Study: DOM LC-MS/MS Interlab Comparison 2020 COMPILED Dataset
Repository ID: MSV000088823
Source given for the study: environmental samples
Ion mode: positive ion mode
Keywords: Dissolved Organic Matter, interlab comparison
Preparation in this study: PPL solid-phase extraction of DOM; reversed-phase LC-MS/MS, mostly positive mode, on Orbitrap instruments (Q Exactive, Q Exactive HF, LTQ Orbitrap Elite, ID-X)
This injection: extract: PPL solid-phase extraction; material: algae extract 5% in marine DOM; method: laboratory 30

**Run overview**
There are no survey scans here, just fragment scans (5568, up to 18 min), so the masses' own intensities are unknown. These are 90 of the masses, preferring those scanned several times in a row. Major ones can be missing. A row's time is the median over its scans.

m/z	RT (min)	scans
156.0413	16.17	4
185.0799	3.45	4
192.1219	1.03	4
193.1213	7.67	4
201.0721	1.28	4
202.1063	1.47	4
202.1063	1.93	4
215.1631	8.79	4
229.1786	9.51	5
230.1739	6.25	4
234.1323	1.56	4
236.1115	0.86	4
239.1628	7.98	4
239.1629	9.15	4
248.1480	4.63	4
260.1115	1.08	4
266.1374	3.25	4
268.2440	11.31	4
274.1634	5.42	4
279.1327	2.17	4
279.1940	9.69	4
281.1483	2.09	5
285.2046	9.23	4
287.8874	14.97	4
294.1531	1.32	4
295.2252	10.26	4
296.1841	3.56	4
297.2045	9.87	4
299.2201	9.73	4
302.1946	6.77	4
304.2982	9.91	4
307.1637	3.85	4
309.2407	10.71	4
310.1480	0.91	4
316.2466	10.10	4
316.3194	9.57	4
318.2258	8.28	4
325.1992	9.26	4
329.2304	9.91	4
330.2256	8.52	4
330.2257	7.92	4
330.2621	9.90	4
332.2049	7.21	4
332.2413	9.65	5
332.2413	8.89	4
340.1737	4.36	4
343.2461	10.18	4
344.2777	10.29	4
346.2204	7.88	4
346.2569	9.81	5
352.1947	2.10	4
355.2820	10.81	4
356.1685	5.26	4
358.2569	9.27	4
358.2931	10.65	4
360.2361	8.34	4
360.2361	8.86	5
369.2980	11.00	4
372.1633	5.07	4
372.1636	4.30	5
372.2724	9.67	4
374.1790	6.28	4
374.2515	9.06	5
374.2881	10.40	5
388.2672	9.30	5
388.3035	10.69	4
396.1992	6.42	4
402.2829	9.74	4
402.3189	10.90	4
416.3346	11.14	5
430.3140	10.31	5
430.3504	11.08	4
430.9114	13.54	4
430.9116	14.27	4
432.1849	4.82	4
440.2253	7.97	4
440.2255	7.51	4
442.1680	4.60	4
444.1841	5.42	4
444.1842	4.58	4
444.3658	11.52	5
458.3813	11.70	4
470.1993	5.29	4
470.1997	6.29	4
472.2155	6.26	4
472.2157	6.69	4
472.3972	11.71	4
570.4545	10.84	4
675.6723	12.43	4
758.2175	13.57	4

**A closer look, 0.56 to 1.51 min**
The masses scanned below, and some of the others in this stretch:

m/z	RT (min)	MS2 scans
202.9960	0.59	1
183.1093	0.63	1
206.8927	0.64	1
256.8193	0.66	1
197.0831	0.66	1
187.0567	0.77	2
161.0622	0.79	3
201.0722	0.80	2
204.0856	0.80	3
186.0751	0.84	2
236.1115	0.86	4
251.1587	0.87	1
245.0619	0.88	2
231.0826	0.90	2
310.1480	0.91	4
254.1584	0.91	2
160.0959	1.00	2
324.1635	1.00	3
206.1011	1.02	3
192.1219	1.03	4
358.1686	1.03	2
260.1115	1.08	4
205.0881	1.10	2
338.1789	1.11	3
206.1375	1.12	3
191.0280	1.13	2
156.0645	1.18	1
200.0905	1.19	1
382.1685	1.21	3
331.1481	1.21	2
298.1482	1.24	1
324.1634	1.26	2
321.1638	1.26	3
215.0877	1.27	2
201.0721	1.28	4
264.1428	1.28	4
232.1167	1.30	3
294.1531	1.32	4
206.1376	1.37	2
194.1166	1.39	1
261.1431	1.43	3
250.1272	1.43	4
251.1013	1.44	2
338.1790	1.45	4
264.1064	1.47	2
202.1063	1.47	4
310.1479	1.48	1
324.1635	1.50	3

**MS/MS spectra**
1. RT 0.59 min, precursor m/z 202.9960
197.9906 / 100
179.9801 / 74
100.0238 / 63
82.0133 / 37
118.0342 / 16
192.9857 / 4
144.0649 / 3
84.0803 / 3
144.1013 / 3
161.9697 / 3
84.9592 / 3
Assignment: Reads as magnesium adduct ion (MgC4H7N2O4S+).

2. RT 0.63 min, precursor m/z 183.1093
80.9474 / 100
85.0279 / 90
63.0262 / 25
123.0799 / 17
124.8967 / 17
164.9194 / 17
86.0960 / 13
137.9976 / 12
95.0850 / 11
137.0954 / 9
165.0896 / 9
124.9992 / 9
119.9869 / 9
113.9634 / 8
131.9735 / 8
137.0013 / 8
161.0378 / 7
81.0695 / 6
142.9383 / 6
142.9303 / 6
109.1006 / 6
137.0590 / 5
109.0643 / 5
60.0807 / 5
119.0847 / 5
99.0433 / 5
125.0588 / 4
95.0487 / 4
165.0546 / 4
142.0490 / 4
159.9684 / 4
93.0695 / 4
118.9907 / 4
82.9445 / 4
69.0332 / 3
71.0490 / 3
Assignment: Ion formula C7H16N2NaO2+; adduct and structure open. This ion alone may not settle the call. Some main peaks are unassigned, so the spectrum may be mixed.

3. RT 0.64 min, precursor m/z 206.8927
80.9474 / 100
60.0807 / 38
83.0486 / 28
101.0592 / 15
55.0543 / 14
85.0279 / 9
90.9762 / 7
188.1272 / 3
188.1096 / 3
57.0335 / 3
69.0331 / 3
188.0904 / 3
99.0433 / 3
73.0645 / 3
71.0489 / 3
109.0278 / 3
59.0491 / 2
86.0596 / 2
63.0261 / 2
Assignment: Reads as salt cluster ion (CHO2Cl2Na4+).

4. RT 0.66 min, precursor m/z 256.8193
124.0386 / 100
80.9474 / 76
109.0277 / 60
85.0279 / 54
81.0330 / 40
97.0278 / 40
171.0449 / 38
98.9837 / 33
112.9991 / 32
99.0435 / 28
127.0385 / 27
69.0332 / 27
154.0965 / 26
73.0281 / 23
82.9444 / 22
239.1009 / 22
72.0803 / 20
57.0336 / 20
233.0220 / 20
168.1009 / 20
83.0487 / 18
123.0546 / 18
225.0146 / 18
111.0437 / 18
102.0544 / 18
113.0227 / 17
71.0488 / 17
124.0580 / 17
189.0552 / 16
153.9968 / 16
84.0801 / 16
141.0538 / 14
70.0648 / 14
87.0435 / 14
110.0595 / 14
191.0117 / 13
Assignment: Reads as inorganic or metal-containing ion. This scan alone may not settle the call.

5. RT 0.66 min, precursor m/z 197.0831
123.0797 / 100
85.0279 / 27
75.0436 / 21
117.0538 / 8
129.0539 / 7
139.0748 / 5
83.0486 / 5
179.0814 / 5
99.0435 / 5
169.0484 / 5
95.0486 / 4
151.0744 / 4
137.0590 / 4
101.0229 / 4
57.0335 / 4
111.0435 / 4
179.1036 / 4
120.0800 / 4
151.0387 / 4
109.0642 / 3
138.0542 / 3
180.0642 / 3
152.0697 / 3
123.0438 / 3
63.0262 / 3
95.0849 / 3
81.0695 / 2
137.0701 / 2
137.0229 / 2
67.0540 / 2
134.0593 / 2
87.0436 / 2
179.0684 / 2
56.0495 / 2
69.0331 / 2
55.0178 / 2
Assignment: Ion formula C7H17O4S+; adduct and structure open. This ion alone may not settle the call. Some main peaks are unassigned, so the spectrum may be mixed.

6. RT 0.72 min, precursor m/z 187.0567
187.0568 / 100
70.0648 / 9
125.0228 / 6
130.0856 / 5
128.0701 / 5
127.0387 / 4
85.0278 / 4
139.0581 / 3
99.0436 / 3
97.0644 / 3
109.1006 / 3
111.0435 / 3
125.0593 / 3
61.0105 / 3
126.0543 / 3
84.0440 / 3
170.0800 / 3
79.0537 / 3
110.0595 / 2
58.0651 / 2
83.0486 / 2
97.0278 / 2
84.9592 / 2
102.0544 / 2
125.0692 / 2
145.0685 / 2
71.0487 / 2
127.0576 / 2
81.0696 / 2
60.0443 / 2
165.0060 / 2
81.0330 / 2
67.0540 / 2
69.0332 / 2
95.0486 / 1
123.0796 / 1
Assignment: Fragments with one fitting formula: 110.0595 C6H8NO+, 84.0440 C4H6NO+, 71.0487 C4H7O+. Commonly read as 84.0440 (glutamate or glutamine fragment), though other structures fit.

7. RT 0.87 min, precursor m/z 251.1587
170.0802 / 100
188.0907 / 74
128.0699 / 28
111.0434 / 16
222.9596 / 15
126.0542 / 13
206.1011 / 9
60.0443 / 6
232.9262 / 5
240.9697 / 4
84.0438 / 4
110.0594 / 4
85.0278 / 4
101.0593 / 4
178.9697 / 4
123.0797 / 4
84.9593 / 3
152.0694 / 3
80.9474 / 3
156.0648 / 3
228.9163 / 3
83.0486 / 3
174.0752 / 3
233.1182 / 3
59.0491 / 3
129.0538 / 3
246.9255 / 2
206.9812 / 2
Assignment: Ion C10H23N2O5+, likely [M+NH4]+ of C10H19NO5; structure open.
Peaks: 206.1011 C8H16NO5+ (loss of C2H7N); 188.0907 C8H14NO4+; 170.0802 C8H12NO3+; 128.0699 C6H10NO2+; 126.0542 C6H8NO2+; 111.0434 C6H7O2+; 60.0443 C2H6NO+ (loss of C8H17NO4)

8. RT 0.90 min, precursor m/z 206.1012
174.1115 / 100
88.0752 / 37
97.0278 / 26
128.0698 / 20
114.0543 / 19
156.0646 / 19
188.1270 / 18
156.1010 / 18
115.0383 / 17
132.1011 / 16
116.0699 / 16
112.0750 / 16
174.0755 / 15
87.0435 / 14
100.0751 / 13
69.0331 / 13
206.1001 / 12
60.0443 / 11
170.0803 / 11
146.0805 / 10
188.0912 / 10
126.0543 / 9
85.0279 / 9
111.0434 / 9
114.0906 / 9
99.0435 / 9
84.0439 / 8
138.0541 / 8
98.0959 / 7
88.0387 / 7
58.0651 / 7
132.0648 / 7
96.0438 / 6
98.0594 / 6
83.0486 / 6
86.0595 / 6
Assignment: Ion C8H16NO5+, likely [M+H]+ of C8H15NO5; structure open.
Peaks: 206.1001 C8H16NO5+ precursor; 188.0912 C8H14NO4+ (loss of H2O); 174.0755 C7H12NO4+ (loss of CH4O); 170.0803 C8H12NO3+ (loss of 2 H2O); 156.0646 C7H10NO3+; 146.0805 C6H12NO3+ (loss of C2H4O2); 138.0541 C7H8NO2+; 132.1011 C6H14NO2+ (loss of C2H2O3); 132.0648 C5H10NO3+ (loss of C3H6O2); 128.0698 C6H10NO2+ (loss of C2H6O3); 126.0543 C6H8NO2+; 116.0699 C5H10NO2+ (loss of C3H6O3); 115.0383 C5H7O3+ (loss of C3H9NO2); 114.0906 C6H12NO+ (loss of C2H4O4); 114.0543 C5H8NO2+ (loss of C3H8O3); 112.0750 C6H10NO+ (loss of C2H6O4); 111.0434 C6H7O2+; 100.0751 C5H10NO+ (loss of C3H6O4); 99.0435 C5H7O2+ (loss of C3H9NO3); 98.0959 C6H12N+ (loss of C2H4O5); 98.0594 C5H8NO+ (loss of C3H8O4); 97.0278 C5H5O2+; 96.0438 C5H6NO+; 88.0752 C4H10NO+ (loss of C4H6O4); 88.0387 C3H6NO2+ (loss of C5H10O3); 87.0435 C4H7O2+ (loss of C4H9NO3); 86.0595 C4H8NO+ (loss of C4H8O4); 85.0279 C4H5O2+ (loss of C4H11NO3); 84.0439 C4H6NO+ (loss of C4H10O4); 83.0486 C5H7O+ (loss of C3H9NO4); 69.0331 C4H5O+ (loss of C4H11NO4); 60.0443 C2H6NO+ (loss of C6H10O4); 58.0651 C3H8N+ (loss of C5H8O5)

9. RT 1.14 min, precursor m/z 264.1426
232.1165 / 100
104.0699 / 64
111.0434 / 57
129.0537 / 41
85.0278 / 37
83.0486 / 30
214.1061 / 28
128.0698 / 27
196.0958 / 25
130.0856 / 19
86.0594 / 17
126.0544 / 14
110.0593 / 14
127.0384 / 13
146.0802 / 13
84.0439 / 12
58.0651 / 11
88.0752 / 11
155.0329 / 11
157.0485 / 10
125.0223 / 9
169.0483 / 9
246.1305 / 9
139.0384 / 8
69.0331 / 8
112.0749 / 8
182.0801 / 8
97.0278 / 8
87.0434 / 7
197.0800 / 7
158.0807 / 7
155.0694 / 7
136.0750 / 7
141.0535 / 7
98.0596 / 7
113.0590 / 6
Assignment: Ion C11H22NO6+, likely [M+H]+ of C11H21NO6; structure open. Class: Organooxygen compounds.
Peaks: 232.1165 C10H18NO5+ (loss of CH4O); 214.1061 C10H16NO4+; 197.0800 C10H13O4+; 196.0958 C10H14NO3+; 182.0801 C9H12NO3+; 169.0483 C8H9O4+; 158.0807 C7H12NO3+ (loss of C4H10O3); 155.0694 C8H11O3+; 146.0802 C6H12NO3+ (loss of C5H10O3); 141.0535 C7H9O3+; 139.0384 C7H7O3+; 136.0750 C8H10NO+; 130.0856 C6H12NO2+ (loss of C5H10O4); 129.0537 C6H9O3+ (loss of C5H13NO3); 128.0698 C6H10NO2+ (loss of C5H12O4); 127.0384 C6H7O3+; 126.0544 C6H8NO2+; 125.0223 C6H5O3+; 113.0590 C6H9O2+ (loss of C5H13NO4); 112.0749 C6H10NO+ (loss of C5H12O5); 111.0434 C6H7O2+; 110.0593 C6H8NO+; 104.0699 C4H10NO2+ (loss of C7H12O4); 98.0596 C5H8NO+ (loss of C6H14O5); 97.0278 C5H5O2+; 88.0752 C4H10NO+ (loss of C7H12O5); 87.0434 C4H7O2+ (loss of C7H15NO4); 86.0594 C4H8NO+ (loss of C7H14O5); 85.0278 C4H5O2+ (loss of C7H17NO4); 84.0439 C4H6NO+ (loss of C7H16O5); 83.0486 C5H7O+ (loss of C6H15NO5); 69.0331 C4H5O+ (loss of C7H17NO5); 58.0651 C3H8N+

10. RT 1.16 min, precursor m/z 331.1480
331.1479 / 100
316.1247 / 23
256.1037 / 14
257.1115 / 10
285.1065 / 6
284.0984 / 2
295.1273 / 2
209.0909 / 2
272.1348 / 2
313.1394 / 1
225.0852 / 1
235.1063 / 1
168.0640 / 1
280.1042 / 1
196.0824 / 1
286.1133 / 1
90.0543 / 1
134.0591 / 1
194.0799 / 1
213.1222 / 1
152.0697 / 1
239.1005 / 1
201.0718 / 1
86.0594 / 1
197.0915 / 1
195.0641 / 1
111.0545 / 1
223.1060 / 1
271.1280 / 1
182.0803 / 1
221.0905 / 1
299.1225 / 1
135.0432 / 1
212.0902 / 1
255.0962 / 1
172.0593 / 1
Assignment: Ion C14H23N2O7+, likely [M+H]+ of C14H22N2O7; structure open.
Peaks: 331.1479 C14H23N2O7+ precursor; 316.1247 C13H20N2O7+•; 295.1273 C14H19N2O5+ (loss of 2 H2O); 285.1065 C12H17N2O6+ (loss of C2H6O); 284.0984 C12H16N2O6+•; 257.1115 C11H17N2O5+ (loss of C3H6O2); 256.1037 C11H16N2O5+•; 235.1063 C12H15N2O3+; 225.0852 C10H13N2O4+ (loss of C4H10O3); 209.0909 C10H13N2O3+ (loss of C4H10O4); 168.0640 C8H10NO3+ (loss of C6H13NO4)

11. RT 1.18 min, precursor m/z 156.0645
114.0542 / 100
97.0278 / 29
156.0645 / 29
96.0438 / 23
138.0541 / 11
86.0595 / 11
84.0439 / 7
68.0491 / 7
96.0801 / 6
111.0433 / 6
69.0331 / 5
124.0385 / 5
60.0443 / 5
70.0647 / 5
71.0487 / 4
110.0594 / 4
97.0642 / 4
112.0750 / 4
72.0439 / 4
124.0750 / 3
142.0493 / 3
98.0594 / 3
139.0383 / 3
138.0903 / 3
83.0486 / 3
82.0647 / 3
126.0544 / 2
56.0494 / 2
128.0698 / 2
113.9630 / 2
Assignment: Ion formula C7H10NO3+; adduct and structure open. Possibly formed in the source.
Peaks: 156.0645 C7H10NO3+ precursor; 138.0541 C7H8NO2+ (loss of H2O); 124.0385 C6H6NO2+ (loss of CH4O); 114.0542 C5H8NO2+ (loss of C2H2O); 111.0433 C6H7O2+ (loss of CH3NO); 110.0594 C6H8NO+ (loss of CH2O2); 97.0278 C5H5O2+ (loss of C2H5NO); 96.0438 C5H6NO+ (loss of C2H4O2); 86.0595 C4H8NO+ (loss of C3H2O2); 84.0439 C4H6NO+ (loss of C3H4O2); 71.0487 C4H7O+ (loss of C3H3NO2); 70.0647 C4H8N+ (loss of C3H2O3); 69.0331 C4H5O+ (loss of C3H5NO2); 68.0491 C4H6N+ (loss of C3H4O3); 60.0443 C2H6NO+ (loss of C5H4O2)

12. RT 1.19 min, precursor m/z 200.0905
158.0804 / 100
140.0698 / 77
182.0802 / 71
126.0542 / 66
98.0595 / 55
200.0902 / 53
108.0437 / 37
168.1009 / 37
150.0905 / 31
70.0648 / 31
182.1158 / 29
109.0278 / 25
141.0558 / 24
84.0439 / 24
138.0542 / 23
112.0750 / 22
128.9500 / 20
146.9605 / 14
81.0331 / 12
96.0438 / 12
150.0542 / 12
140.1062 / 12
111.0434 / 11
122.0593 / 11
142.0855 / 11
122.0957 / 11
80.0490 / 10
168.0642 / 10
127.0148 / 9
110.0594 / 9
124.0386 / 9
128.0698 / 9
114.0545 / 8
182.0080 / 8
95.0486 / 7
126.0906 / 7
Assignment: Ion formula C9H14NO4+; adduct and structure open. Possibly formed in the source.
Peaks: 200.0902 C9H14NO4+ precursor; 182.0802 C9H12NO3+ (loss of H2O); 168.0642 C8H10NO3+ (loss of CH4O); 158.0804 C7H12NO3+ (loss of C2H2O); 150.0542 C8H8NO2+; 142.0855 C7H12NO2+ (loss of C2H2O2); 140.0698 C7H10NO2+ (loss of C2H4O2); 138.0542 C7H8NO2+ (loss of C2H6O2); 128.0698 C6H10NO2+ (loss of C3H4O2); 126.0906 C7H12NO+ (loss of C2H2O3); 126.0542 C6H8NO2+ (loss of C3H6O2); 124.0386 C6H6NO2+ (loss of C3H8O2); 122.0957 C8H12N+ (loss of CH2O4); 122.0593 C7H8NO+ (loss of C2H6O3); 114.0545 C5H8NO2+ (loss of C4H6O2); 112.0750 C6H10NO+ (loss of C3H4O3); 111.0434 C6H7O2+ (loss of C3H7NO2); 110.0594 C6H8NO+ (loss of C3H6O3); 109.0278 C6H5O2+ (loss of C3H9NO2); 108.0437 C6H6NO+ (loss of C3H8O3); 98.0595 C5H8NO+ (loss of C4H6O3); 96.0438 C5H6NO+ (loss of C4H8O3); 95.0486 C6H7O+ (loss of C3H7NO3); 84.0439 C4H6NO+ (loss of C5H8O3); 81.0331 C5H5O+ (loss of C4H9NO3); 80.0490 C5H6N+ (loss of C4H8O4); 70.0648 C4H8N+ (loss of C5H6O4)

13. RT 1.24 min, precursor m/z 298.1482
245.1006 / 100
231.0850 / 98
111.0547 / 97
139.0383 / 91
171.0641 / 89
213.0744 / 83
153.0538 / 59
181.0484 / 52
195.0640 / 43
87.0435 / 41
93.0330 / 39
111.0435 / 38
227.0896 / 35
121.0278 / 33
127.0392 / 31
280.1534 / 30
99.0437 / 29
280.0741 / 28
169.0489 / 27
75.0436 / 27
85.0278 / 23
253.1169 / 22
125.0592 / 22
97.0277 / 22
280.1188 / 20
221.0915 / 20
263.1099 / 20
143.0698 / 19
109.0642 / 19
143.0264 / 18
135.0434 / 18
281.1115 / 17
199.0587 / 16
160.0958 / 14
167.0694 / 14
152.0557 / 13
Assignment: Ion formula C11H24NO8+; adduct and structure open. This ion alone may not settle the call.
Peaks: 245.1006 C11H17O6+ (loss of 2 H2O + NH3); 231.0850 C10H15O6+; 227.0896 C11H15O5+; 213.0744 C10H13O5+; 199.0587 C9H11O5+; 195.0640 C10H11O4+; 181.0484 C9H9O4+; 171.0641 C8H11O4+; 169.0489 C8H9O4+; 167.0694 C9H11O3+; 160.0958 C7H14NO3+ (loss of C4H10O5); 153.0538 C8H9O3+; 143.0698 C7H11O3+; 139.0383 C7H7O3+; 135.0434 C8H7O2+; 127.0392 C6H7O3+; 125.0592 C7H9O2+; 121.0278 C7H5O2+; 111.0435 C6H7O2+; 109.0642 C7H9O+; 99.0437 C5H7O2+; 97.0277 C5H5O2+; 93.0330 C6H5O+; 87.0435 C4H7O2+; 85.0278 C4H5O2+; 75.0436 C3H7O2+

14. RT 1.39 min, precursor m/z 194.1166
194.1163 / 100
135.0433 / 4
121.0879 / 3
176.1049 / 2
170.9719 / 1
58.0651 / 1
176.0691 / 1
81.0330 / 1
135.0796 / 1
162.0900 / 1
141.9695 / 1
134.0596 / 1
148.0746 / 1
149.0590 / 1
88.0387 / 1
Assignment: Ion formula C11H16NO2+; adduct and structure open.
Peaks: 194.1163 C11H16NO2+ precursor; 162.0900 C10H12NO+ (loss of CH4O); 149.0590 C9H9O2+ (loss of C2H7N); 148.0746 C9H10NO+ (loss of C2H6O); 135.0796 C9H11O+ (loss of C2H5NO); 135.0433 C8H7O2+ (loss of C3H9N); 134.0596 C8H8NO+ (loss of C3H8O); 121.0879 C8H11N+•; 88.0387 C3H6NO2+ (loss of C8H10); 81.0330 C5H5O+ (loss of C6H11NO); 58.0651 C3H8N+ (loss of C8H8O2)
Ranked candidates for C11H15NO2 [M+H]+: 3,4-Methylenedioxy-N-methylamphetamine (MDMA), CNC(C)Cc1ccc2c(c1)OCO2 (0.49); not listed (0.51)

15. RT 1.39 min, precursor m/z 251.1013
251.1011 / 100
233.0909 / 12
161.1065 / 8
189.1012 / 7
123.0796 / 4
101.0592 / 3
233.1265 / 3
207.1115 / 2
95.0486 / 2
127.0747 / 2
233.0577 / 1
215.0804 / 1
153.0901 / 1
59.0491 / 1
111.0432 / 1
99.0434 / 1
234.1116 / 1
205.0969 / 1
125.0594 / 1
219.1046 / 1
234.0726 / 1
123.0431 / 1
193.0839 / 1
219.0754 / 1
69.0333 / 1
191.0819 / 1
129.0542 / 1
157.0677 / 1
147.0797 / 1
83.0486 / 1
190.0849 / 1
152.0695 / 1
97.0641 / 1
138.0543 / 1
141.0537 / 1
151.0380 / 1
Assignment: Ion formula C12H15N2O4+; adduct and structure open.
Peaks: 251.1011 C12H15N2O4+ precursor; 233.0909 C12H13N2O3+ (loss of H2O); 219.0754 C11H11N2O3+ (loss of CH4O); 215.0804 C12H11N2O2+ (loss of 2 H2O); 207.1115 C11H15N2O2+ (loss of CO2); 205.0969 C11H13N2O2+ (loss of CH2O2); 193.0839 C11H13O3+ (loss of CH2N2O); 190.0849 C11H12NO2+ (loss of CH3NO2); 189.1012 C11H13N2O+ (loss of CH2O3); 161.1065 C10H13N2+ (loss of C2H2O4); 153.0901 C9H13O2+ (loss of C3H2N2O2); 152.0695 C8H10NO2+ (loss of C4H5NO2); 151.0380 C8H7O3+ (loss of C4H8N2O); 147.0797 C10H11O+ (loss of C2H4N2O3); 141.0537 C7H9O3+ (loss of C5H6N2O); 138.0543 C7H8NO2+ (loss of C5H7NO2); 129.0542 C6H9O3+ (loss of C6H6N2O); 127.0747 C7H11O2+ (loss of C5H4N2O2); 125.0594 C7H9O2+ (loss of C5H6N2O2); 123.0796 C8H11O+ (loss of C4H4N2O3); 123.0431 C7H7O2+ (loss of C5H8N2O2); 111.0432 C6H7O2+ (loss of C6H8N2O2); 101.0592 C5H9O2+ (loss of C7H6N2O2); 99.0434 C5H7O2+ (loss of C7H8N2O2); 97.0641 C6H9O+ (loss of C6H6N2O3); 95.0486 C6H7O+ (loss of C6H8N2O3); 83.0486 C5H7O+ (loss of C7H8N2O3); 69.0333 C4H5O+ (loss of C8H10N2O3); 59.0491 C3H7O+ (loss of C9H8N2O3)

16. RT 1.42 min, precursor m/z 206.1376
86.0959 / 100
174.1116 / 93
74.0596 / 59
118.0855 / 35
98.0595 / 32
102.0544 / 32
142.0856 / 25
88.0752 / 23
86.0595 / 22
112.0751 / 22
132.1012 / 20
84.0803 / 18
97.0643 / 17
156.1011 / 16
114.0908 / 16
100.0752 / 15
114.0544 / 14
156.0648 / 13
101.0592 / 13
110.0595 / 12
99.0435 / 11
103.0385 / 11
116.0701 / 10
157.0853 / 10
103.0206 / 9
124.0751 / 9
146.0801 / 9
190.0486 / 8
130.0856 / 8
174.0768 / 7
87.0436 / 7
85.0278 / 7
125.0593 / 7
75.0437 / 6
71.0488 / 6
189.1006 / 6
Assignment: Ion C9H20NO4+, likely [M+H]+ of C9H19NO4; structure open.
Peaks: 174.1116 C8H16NO3+ (loss of CH4O); 157.0853 C8H13O3+; 156.1011 C8H14NO2+; 146.0801 C6H12NO3+ (loss of C3H8O); 142.0856 C7H12NO2+; 132.1012 C6H14NO2+ (loss of C3H6O2); 130.0856 C6H12NO2+ (loss of C3H8O2); 125.0593 C7H9O2+; 124.0751 C7H10NO+; 118.0855 C5H12NO2+ (loss of C4H8O2); 116.0701 C5H10NO2+ (loss of C4H10O2); 114.0908 C6H12NO+ (loss of C3H8O3); 112.0751 C6H10NO+; 110.0595 C6H8NO+; 103.0385 C4H7O3+ (loss of C5H13NO); 102.0544 C4H8NO2+ (loss of C5H12O2); 101.0592 C5H9O2+ (loss of C4H11NO2); 100.0752 C5H10NO+ (loss of C4H10O3); 99.0435 C5H7O2+; 98.0595 C5H8NO+; 97.0643 C6H9O+; 88.0752 C4H10NO+ (loss of C5H10O3); 87.0436 C4H7O2+ (loss of C5H13NO2); 86.0959 C5H12N+ (loss of C4H8O4); 86.0595 C4H8NO+ (loss of C5H12O3); 85.0278 C4H5O2+; 84.0803 C5H10N+ (loss of C4H10O4); 75.0437 C3H7O2+ (loss of C6H13NO2); 74.0596 C3H8NO+ (loss of C6H12O3); 71.0488 C4H7O+ (loss of C5H13NO3)
Ranked candidates for C9H19NO4 [M+H]+: CC(C)CC(NC(C)C(O)O)C(=O)O (0.18); CCC(C)C(NC(C)C(O)O)C(=O)O (0.04); not listed (0.78)

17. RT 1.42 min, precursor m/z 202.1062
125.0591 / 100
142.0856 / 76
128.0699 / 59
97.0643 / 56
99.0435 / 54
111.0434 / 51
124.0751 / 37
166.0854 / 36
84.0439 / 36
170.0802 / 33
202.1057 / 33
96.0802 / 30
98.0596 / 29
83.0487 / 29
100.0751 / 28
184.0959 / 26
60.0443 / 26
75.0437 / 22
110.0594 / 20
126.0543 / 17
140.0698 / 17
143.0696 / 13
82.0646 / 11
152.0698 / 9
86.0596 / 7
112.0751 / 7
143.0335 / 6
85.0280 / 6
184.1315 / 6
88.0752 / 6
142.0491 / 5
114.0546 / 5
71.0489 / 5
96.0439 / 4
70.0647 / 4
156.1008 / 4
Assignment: Ion formula C9H16NO4+; adduct and structure open. Possibly formed in the source.
Peaks: 202.1057 C9H16NO4+ precursor; 184.0959 C9H14NO3+ (loss of H2O); 170.0802 C8H12NO3+ (loss of CH4O); 166.0854 C9H12NO2+ (loss of 2 H2O); 156.1008 C8H14NO2+ (loss of CH2O2); 152.0698 C8H10NO2+; 143.0696 C7H11O3+ (loss of C2H5NO); 143.0335 C6H7O4+ (loss of C3H9N); 142.0856 C7H12NO2+ (loss of C2H4O2); 142.0491 C6H8NO3+ (loss of C3H8O); 140.0698 C7H10NO2+ (loss of C2H6O2); 128.0699 C6H10NO2+ (loss of C3H6O2); 126.0543 C6H8NO2+ (loss of C3H8O2); 125.0591 C7H9O2+ (loss of C2H7NO2); 124.0751 C7H10NO+ (loss of C2H6O3); 114.0546 C5H8NO2+ (loss of C4H8O2); 112.0751 C6H10NO+ (loss of C3H6O3); 111.0434 C6H7O2+ (loss of C3H9NO2); 110.0594 C6H8NO+ (loss of C3H8O3); 100.0751 C5H10NO+ (loss of C4H6O3); 99.0435 C5H7O2+ (loss of C4H9NO2); 98.0596 C5H8NO+ (loss of C4H8O3); 97.0643 C6H9O+ (loss of C3H7NO3); 96.0802 C6H10N+ (loss of C3H6O4); 96.0439 C5H6NO+ (loss of C4H10O3); 88.0752 C4H10NO+ (loss of C5H6O3); 86.0596 C4H8NO+ (loss of C5H8O3); 85.0280 C4H5O2+ (loss of C5H11NO2); 84.0439 C4H6NO+ (loss of C5H10O3); 83.0487 C5H7O+ (loss of C4H9NO3); 82.0646 C5H8N+ (loss of C4H8O4); 75.0437 C3H7O2+ (loss of C6H9NO2); 71.0489 C4H7O+ (loss of C5H9NO3); 70.0647 C4H8N+ (loss of C5H8O4); 60.0443 C2H6NO+ (loss of C7H10O3)

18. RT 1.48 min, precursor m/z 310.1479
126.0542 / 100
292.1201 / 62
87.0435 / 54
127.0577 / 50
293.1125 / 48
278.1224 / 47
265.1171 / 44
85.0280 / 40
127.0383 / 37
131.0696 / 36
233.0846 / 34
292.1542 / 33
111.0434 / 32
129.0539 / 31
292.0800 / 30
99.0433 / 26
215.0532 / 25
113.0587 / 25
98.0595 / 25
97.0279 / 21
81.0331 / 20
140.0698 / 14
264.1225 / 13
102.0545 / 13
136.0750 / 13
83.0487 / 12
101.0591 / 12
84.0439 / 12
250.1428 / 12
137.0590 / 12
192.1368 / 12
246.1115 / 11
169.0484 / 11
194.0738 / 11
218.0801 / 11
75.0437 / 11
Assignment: Ion formula C12H24NO8+; adduct and structure open. This ion alone may not settle the call.
Peaks: 278.1224 C11H20NO7+ (loss of CH4O); 215.0532 C9H11O6+; 169.0484 C8H9O4+; 140.0698 C7H10NO2+; 137.0590 C8H9O2+; 136.0750 C8H10NO+; 131.0696 C6H11O3+ (loss of C6H13NO5); 129.0539 C6H9O3+ (loss of C6H15NO5); 127.0383 C6H7O3+; 126.0542 C6H8NO2+; 113.0587 C6H9O2+ (loss of C6H15NO6); 111.0434 C6H7O2+; 102.0545 C4H8NO2+; 101.0591 C5H9O2+; 99.0433 C5H7O2+; 98.0595 C5H8NO+; 97.0279 C5H5O2+; 87.0435 C4H7O2+; 85.0280 C4H5O2+; 84.0439 C4H6NO+; 83.0487 C5H7O+; 81.0331 C5H5O+; 75.0437 C3H7O2+

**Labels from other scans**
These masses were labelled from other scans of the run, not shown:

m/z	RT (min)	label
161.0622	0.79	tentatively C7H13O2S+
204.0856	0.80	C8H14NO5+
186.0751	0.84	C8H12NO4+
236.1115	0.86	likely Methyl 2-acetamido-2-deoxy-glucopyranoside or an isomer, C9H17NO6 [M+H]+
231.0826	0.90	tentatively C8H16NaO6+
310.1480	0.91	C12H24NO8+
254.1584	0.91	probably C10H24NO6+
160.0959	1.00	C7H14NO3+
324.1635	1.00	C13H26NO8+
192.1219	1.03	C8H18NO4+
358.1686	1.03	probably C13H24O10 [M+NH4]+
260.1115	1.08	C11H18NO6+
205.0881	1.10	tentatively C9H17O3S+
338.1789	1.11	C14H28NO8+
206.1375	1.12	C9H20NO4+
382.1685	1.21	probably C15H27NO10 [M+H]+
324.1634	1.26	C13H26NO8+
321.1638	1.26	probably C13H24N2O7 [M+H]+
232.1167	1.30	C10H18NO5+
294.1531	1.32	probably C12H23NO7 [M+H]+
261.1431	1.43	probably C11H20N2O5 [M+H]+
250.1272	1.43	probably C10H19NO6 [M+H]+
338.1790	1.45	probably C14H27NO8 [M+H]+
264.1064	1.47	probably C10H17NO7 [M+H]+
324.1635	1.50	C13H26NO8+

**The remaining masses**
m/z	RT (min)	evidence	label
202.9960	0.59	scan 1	probably a magnesium adduct ion
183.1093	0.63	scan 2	probably C7H16N2NaO2+ (the spectrum may be mixed)
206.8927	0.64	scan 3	probably a salt cluster ion
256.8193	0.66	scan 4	probably an inorganic or metal-containing ion
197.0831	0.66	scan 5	probably C7H17O4S+ (the spectrum may be mixed)
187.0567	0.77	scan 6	unlabelled
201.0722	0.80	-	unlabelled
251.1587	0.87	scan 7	probably C10H19NO5 [M+NH4]+
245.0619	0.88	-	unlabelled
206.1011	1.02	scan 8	probably C8H15NO5 [M+H]+
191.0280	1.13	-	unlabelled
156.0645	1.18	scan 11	C7H10NO3+
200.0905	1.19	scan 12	C9H14NO4+
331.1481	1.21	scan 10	probably C14H22N2O7 [M+H]+
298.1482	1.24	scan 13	probably C11H24NO8+
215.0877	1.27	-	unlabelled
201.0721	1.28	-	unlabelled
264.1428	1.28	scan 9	probably C11H21NO6 [M+H]+
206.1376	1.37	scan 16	probably C9H19NO4 [M+H]+
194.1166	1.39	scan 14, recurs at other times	C11H16NO2+ (perhaps background, or a peak's tail)
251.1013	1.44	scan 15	C12H15N2O4+
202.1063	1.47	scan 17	C9H16NO4+
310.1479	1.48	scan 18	probably C12H24NO8+